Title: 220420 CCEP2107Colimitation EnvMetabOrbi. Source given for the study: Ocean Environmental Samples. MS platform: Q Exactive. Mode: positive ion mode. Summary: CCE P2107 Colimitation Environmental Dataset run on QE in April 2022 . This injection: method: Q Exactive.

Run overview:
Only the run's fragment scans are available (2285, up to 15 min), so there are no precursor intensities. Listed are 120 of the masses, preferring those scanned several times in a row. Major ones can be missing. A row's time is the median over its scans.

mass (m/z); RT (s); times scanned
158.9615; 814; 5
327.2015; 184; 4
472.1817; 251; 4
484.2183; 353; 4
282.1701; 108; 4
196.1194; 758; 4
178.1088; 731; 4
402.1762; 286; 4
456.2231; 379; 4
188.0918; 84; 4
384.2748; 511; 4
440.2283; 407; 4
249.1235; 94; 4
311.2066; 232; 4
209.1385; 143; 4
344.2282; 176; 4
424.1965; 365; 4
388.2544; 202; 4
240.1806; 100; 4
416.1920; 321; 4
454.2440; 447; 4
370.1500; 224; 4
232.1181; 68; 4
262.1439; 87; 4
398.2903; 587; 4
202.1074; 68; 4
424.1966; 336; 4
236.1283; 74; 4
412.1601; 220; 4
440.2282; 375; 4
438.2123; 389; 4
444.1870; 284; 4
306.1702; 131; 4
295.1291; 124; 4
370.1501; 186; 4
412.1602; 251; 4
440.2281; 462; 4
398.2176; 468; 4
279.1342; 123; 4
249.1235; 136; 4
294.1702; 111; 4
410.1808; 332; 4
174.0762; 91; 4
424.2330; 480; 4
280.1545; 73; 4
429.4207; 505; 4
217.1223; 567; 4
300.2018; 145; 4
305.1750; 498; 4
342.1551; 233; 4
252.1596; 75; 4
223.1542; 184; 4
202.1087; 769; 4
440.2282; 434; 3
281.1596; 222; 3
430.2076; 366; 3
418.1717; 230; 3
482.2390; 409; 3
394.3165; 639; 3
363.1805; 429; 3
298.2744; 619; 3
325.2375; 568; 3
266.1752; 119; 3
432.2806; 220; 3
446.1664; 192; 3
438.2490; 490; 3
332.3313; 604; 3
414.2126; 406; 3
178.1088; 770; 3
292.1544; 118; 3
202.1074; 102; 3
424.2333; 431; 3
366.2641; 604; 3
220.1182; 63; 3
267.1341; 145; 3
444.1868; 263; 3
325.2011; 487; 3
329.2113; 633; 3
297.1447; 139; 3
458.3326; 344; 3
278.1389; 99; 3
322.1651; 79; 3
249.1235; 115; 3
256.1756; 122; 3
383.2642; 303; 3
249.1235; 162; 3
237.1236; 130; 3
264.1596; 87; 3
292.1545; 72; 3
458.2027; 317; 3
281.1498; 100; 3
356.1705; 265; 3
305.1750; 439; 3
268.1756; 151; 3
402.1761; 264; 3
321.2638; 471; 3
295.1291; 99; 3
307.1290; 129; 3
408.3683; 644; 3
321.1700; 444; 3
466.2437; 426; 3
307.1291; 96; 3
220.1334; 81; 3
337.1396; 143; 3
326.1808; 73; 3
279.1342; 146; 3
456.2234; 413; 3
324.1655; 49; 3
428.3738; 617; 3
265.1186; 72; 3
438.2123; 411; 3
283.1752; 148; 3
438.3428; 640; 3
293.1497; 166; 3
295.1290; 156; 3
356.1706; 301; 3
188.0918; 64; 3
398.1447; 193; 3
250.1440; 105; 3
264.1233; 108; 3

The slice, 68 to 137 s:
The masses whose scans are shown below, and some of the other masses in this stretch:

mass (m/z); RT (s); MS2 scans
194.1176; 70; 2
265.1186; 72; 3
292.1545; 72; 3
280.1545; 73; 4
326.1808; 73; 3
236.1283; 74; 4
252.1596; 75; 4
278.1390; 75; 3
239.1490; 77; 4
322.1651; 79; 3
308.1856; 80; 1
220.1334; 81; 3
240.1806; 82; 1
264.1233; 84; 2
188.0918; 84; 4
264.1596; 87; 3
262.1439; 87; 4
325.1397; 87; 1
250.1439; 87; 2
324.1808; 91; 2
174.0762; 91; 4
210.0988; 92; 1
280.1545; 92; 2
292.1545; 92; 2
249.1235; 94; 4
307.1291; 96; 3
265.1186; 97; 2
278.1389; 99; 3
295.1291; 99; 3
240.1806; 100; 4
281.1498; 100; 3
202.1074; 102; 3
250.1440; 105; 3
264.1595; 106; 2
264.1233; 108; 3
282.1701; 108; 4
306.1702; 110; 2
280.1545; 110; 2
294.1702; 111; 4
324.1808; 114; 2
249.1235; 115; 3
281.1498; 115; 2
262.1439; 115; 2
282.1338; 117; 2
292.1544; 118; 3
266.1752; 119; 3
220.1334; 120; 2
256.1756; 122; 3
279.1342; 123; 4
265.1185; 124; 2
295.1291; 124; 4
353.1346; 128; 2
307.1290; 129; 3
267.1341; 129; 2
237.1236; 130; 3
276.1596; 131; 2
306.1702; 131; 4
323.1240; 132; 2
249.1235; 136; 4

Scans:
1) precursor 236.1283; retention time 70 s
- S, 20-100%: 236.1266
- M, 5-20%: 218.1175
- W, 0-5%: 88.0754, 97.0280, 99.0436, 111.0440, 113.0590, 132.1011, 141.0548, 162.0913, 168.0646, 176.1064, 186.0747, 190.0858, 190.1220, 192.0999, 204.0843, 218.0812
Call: Mass differences fit H2O to 218.1175, CH2O2 to 190.1220, C2H6O to 190.0858, C2H4O2 to 176.1064. Fragments with one fitting formula: 162.0913 C10H12NO+, 141.0548 C7H9O3+, 111.0440 C6H7O2+, 97.0280 C5H5O2+, 88.0754 C4H10NO+.

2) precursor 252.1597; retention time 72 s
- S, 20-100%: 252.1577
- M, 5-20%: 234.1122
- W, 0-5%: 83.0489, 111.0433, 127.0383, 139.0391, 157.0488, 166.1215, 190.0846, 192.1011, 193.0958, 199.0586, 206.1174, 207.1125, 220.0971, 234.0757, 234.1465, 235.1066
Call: Mass differences fit C2H6O to 206.1174. Fragments with one fitting formula: 139.0391 C7H7O3+, 83.0489 C5H7O+.

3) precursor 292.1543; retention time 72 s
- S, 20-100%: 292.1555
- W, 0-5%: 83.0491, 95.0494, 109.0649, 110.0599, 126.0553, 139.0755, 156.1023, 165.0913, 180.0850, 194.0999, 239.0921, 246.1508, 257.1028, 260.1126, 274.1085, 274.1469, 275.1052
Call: C16H22NO4+; most likely C16H21NO4 as [M+H]+. No structure assigned. (p = 0.78)

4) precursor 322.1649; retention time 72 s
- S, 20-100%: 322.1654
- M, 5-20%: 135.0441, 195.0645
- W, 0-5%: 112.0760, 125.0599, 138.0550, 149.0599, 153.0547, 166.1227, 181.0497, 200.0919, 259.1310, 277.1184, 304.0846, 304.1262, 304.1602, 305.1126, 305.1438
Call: Ion formula probably C17H24NO5+. (p = 0.57)

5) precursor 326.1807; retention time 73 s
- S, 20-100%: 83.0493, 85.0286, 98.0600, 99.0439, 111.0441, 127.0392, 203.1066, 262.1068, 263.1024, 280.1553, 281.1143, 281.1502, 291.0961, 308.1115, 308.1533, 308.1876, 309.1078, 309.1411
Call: Ion formula probably C13H28NO8+. The call may need more than this one scan.

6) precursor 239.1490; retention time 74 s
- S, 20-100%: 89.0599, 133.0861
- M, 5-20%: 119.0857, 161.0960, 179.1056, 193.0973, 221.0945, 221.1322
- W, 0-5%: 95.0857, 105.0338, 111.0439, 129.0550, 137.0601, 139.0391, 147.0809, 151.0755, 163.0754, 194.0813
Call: Fragments with one fitting formula: 133.0861 C6H13O3+, 89.0599 C4H9O2+. Formula candidates: C10H23O6+ 0.44.

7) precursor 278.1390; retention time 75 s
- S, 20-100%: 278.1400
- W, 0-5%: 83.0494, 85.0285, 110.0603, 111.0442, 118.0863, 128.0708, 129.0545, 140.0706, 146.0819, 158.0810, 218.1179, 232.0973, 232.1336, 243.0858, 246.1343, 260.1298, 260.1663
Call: Mass differences fit H2O to 260.1298, CH2O2 to 232.1336, C2H6O to 232.0973, C2H4O2 to 218.1179. Assigned ions: 128.0708 C6H10NO2+, 118.0863 C5H12NO2+, 111.0442 C6H7O2+. Composition C15H20NO4+; not identified further. (p = 0.99)

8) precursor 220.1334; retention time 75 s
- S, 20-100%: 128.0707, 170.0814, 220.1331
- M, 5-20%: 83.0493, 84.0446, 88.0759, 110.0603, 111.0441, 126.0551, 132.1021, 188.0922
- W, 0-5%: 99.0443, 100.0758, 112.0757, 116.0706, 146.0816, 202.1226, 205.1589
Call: Mass differences fit H2O to 202.1226. C13H18NO2+; most likely C13H17NO2 as [M+H]+. No structure assigned. (p = 0.79)

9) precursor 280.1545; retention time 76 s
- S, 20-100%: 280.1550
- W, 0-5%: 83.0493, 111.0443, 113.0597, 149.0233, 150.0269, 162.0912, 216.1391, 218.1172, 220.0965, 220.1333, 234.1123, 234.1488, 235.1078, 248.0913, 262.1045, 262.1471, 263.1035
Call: Mass differences fit CH2O2 to 234.1488, C2H6O to 234.1123, C2H4O2 to 220.1333, CH2O2 + H2O to 216.1391. Ion formula probably C15H22NO4+. (p = 0.89)

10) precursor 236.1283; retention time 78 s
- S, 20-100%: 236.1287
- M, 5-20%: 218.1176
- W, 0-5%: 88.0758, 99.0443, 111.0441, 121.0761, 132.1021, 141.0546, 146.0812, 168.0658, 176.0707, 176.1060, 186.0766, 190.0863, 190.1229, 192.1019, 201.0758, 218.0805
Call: Mass differences fit H2O to 218.1176, CH2O2 to 190.1229, C2H6O to 190.0863, C5H8 to 168.0658. Assigned product ions: 218.1176 C13H16NO2+, 141.0546 C7H9O3+. C13H18NO3+; most likely C13H17NO3 as [M+H]+. No structure assigned. (p = 0.71)

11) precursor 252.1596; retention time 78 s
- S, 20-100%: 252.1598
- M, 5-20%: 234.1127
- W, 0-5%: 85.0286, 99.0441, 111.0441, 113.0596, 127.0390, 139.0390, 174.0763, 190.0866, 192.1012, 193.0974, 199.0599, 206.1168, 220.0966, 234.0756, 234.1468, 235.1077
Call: Mass differences fit C2H6O to 206.1168. Ion formula probably C14H22NO3+. This scan alone may not settle the call.

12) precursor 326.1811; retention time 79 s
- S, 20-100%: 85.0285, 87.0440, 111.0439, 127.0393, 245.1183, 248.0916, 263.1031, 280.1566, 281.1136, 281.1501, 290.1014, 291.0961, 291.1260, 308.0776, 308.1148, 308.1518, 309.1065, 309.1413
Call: Ion formula probably C13H28NO8+. The call may need more than this one scan.

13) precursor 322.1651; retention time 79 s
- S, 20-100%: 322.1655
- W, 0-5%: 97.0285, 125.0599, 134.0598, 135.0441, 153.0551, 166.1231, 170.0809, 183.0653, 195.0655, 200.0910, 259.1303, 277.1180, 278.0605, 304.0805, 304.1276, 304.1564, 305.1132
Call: C17H24NO5+; most likely C17H23NO5 as [M+H]+. No structure assigned. (p = 0.80)

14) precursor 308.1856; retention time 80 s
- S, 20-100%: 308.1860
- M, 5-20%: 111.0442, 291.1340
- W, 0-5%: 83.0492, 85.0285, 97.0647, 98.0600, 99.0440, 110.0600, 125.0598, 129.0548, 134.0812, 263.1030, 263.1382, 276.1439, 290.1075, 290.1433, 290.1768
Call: Ion formula probably C17H26NO4+. This scan alone may not settle the call. (p = 0.79).
Candidates for C17H25NO4 [M+H]+, with the chance of each:
- 9-Methylstreptimidone, CC=CC(C)=CC(C)C(=O)CC(O)CC1CC(=O)NC(=O)C1, p=13%
- something else, p=87%

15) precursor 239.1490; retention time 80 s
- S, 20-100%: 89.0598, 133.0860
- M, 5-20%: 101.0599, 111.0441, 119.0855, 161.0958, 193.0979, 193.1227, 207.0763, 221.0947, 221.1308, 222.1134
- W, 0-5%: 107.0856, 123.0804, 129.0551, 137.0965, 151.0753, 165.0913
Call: Fragments with one fitting formula: 133.0860 C6H13O3+, 89.0598 C4H9O2+. Formula candidates: C10H23O6+ 0.45.

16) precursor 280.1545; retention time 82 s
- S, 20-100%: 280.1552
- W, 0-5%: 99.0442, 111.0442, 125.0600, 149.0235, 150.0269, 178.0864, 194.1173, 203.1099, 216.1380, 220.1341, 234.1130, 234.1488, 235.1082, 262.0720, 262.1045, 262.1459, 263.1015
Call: Mass differences fit CH2O2 to 234.1488, C2H6O to 234.1130, C2H4O2 to 220.1341, CH2O2 + H2O to 216.1380. Fragments: 234.1488 C14H20NO2+, 234.1130 C13H16NO3+, 220.1341 C13H18NO2+, 216.1380 C14H18NO+, 194.1173 C11H16NO2+, 111.0442 C6H7O2+. Ion formula probably C15H22NO4+. (p = 0.90)

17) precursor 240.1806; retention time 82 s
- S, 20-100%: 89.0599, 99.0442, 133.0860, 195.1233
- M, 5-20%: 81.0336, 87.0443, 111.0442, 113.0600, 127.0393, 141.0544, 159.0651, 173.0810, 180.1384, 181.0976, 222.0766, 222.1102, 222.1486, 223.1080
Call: Mass differences fit C2H7N to 195.1233. C10H26NO5+; most likely C10H22O5 as [M+NH4]+. No structure assigned. (p = 0.85). Class: Organooxygen compounds.
Candidates for C10H22O5 [M+NH4]+, with the chance of each:
- 3,6,9,12-Tetraoxatetradecan-1-ol, CCOCCOCCOCCOCCO, p=43%
- something else, p=57%

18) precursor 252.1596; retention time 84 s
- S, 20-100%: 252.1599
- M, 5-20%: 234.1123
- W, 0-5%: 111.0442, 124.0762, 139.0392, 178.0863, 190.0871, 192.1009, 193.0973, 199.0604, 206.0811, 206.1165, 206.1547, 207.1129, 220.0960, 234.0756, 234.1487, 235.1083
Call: Mass differences fit H2O to 234.1487. Composition C14H22NO3+; not identified further. This scan alone may not settle the call.

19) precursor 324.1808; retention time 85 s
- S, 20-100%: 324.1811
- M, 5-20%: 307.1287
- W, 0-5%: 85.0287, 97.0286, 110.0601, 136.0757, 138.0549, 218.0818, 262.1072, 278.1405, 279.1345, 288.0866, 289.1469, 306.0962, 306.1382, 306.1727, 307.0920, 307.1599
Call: Ion formula probably C17H26NO5+. This scan alone may not settle the call.

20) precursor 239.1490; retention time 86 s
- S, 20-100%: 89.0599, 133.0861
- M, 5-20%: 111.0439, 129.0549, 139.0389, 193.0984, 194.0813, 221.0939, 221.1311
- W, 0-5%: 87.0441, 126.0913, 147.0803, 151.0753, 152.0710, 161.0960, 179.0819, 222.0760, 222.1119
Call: Fragments with one fitting formula: 133.0861 C6H13O3+, 89.0599 C4H9O2+. Formula candidates: C10H23O6+ 0.51. The first would be C10H22O6 as [M+H]+.

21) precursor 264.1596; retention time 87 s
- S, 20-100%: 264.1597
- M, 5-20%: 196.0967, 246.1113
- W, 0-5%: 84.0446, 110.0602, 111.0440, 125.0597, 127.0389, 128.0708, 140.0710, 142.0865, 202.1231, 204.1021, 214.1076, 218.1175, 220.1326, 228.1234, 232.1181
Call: Mass differences fit C2H6O to 218.1175, C5H8 to 196.0967. Ion formula probably C15H22NO3+. (p = 0.89)

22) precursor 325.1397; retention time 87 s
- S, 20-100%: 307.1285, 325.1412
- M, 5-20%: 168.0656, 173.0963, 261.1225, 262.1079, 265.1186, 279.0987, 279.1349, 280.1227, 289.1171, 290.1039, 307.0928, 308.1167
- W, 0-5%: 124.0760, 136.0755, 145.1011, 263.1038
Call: Mass differences fit H2O to 307.1285, H2O + NH3 to 290.1039, CH2O2 to 279.1349, C2H4O2 to 265.1186. Fragments: 307.1285 C15H19N2O5+, 279.1349 C14H19N2O4+, 279.0987 C13H15N2O5+, 265.1186 C13H17N2O4+, 262.1079 C14H16NO4+, 168.0656 C8H10NO3+. C15H21N2O6+; most likely C15H20N2O6 as [M+H]+. No structure assigned. (p = 0.77)

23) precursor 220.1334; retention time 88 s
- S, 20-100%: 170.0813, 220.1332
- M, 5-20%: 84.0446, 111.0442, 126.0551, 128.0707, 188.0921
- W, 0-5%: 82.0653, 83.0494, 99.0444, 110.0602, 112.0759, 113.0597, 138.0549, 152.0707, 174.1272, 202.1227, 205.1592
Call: Mass differences fit H2O to 202.1227, CH2O2 to 174.1272, C5H8 to 152.0707. Assigned product ions: 128.0707 C6H10NO2+, 126.0551 C6H8NO2+, 111.0442 C6H7O2+. C13H18NO2+; most likely C13H17NO2 as [M+H]+. No structure assigned. (p = 0.79)

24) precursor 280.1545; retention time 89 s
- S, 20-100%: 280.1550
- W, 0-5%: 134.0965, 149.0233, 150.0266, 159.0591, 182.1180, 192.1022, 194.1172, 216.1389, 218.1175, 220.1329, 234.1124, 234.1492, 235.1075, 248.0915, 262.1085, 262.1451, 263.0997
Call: Composition C15H22NO4+; not identified further. (p = 0.94)

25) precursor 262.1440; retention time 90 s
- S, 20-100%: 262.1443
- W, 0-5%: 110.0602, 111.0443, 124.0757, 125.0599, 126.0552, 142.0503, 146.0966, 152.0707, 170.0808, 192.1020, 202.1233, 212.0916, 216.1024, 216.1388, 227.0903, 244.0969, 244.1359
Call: Mass differences fit CH2O2 to 216.1388, C2H6O to 216.1024, C2H4O2 to 202.1233. Composition C15H20NO3+; not identified further. (p = 0.99)

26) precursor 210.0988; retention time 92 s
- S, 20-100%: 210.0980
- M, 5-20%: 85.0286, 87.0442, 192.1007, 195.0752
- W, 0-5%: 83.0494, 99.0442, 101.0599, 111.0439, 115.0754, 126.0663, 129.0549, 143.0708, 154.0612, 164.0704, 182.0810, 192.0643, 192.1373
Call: C8H12N5O2+; most likely C8H11N5O2 as [M+H]+. No structure assigned. (p = 0.95)

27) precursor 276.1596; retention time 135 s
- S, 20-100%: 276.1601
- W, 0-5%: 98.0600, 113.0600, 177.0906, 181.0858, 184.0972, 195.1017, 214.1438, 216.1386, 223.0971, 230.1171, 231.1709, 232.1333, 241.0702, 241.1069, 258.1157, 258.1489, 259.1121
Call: Composition C16H22NO3+; not identified further. (p = 1.00)

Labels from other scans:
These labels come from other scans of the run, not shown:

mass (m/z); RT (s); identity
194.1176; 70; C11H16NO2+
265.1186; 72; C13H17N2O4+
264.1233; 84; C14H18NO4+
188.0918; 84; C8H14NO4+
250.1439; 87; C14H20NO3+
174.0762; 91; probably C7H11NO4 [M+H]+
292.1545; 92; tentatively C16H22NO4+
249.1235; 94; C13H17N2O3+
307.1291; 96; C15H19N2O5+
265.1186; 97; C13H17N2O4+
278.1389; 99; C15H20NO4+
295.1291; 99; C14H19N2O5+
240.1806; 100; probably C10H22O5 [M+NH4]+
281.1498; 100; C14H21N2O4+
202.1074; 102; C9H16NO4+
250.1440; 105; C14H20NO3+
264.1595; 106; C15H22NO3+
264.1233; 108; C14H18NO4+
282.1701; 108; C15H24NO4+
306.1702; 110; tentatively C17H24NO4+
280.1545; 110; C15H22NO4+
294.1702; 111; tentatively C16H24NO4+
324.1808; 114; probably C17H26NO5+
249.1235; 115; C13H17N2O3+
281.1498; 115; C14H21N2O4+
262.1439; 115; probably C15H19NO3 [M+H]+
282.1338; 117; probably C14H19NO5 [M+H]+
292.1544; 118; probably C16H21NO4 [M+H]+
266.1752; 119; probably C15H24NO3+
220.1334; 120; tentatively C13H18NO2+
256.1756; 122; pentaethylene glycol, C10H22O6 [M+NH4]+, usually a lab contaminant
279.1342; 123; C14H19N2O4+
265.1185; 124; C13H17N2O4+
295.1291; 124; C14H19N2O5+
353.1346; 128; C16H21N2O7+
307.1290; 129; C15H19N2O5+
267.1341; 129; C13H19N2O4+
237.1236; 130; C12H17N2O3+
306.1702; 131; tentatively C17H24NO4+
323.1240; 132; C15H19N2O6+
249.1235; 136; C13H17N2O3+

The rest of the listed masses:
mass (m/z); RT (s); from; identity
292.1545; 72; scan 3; probably C16H21NO4 [M+H]+
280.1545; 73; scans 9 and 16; tentatively C15H22NO4+
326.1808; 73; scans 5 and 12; tentatively C13H28NO8+
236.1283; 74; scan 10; probably C13H17NO3 [M+H]+
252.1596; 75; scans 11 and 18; tentatively C14H22NO3+
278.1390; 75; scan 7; C15H20NO4+
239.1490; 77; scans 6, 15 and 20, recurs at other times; unlabelled (perhaps background, or a peak's tail)
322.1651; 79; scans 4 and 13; probably C17H23NO5 [M+H]+
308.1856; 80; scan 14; tentatively C17H26NO4+
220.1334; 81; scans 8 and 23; probably C13H17NO2 [M+H]+
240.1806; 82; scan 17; probably C10H22O5 [M+NH4]+
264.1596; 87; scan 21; tentatively C15H22NO3+
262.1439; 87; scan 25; C15H20NO3+
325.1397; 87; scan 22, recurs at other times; probably C15H20N2O6 [M+H]+ (perhaps background, or a peak's tail)
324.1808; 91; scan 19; tentatively C17H26NO5+
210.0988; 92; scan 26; probably C8H11N5O2 [M+H]+
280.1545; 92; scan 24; C15H22NO4+
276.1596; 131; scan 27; C16H22NO3+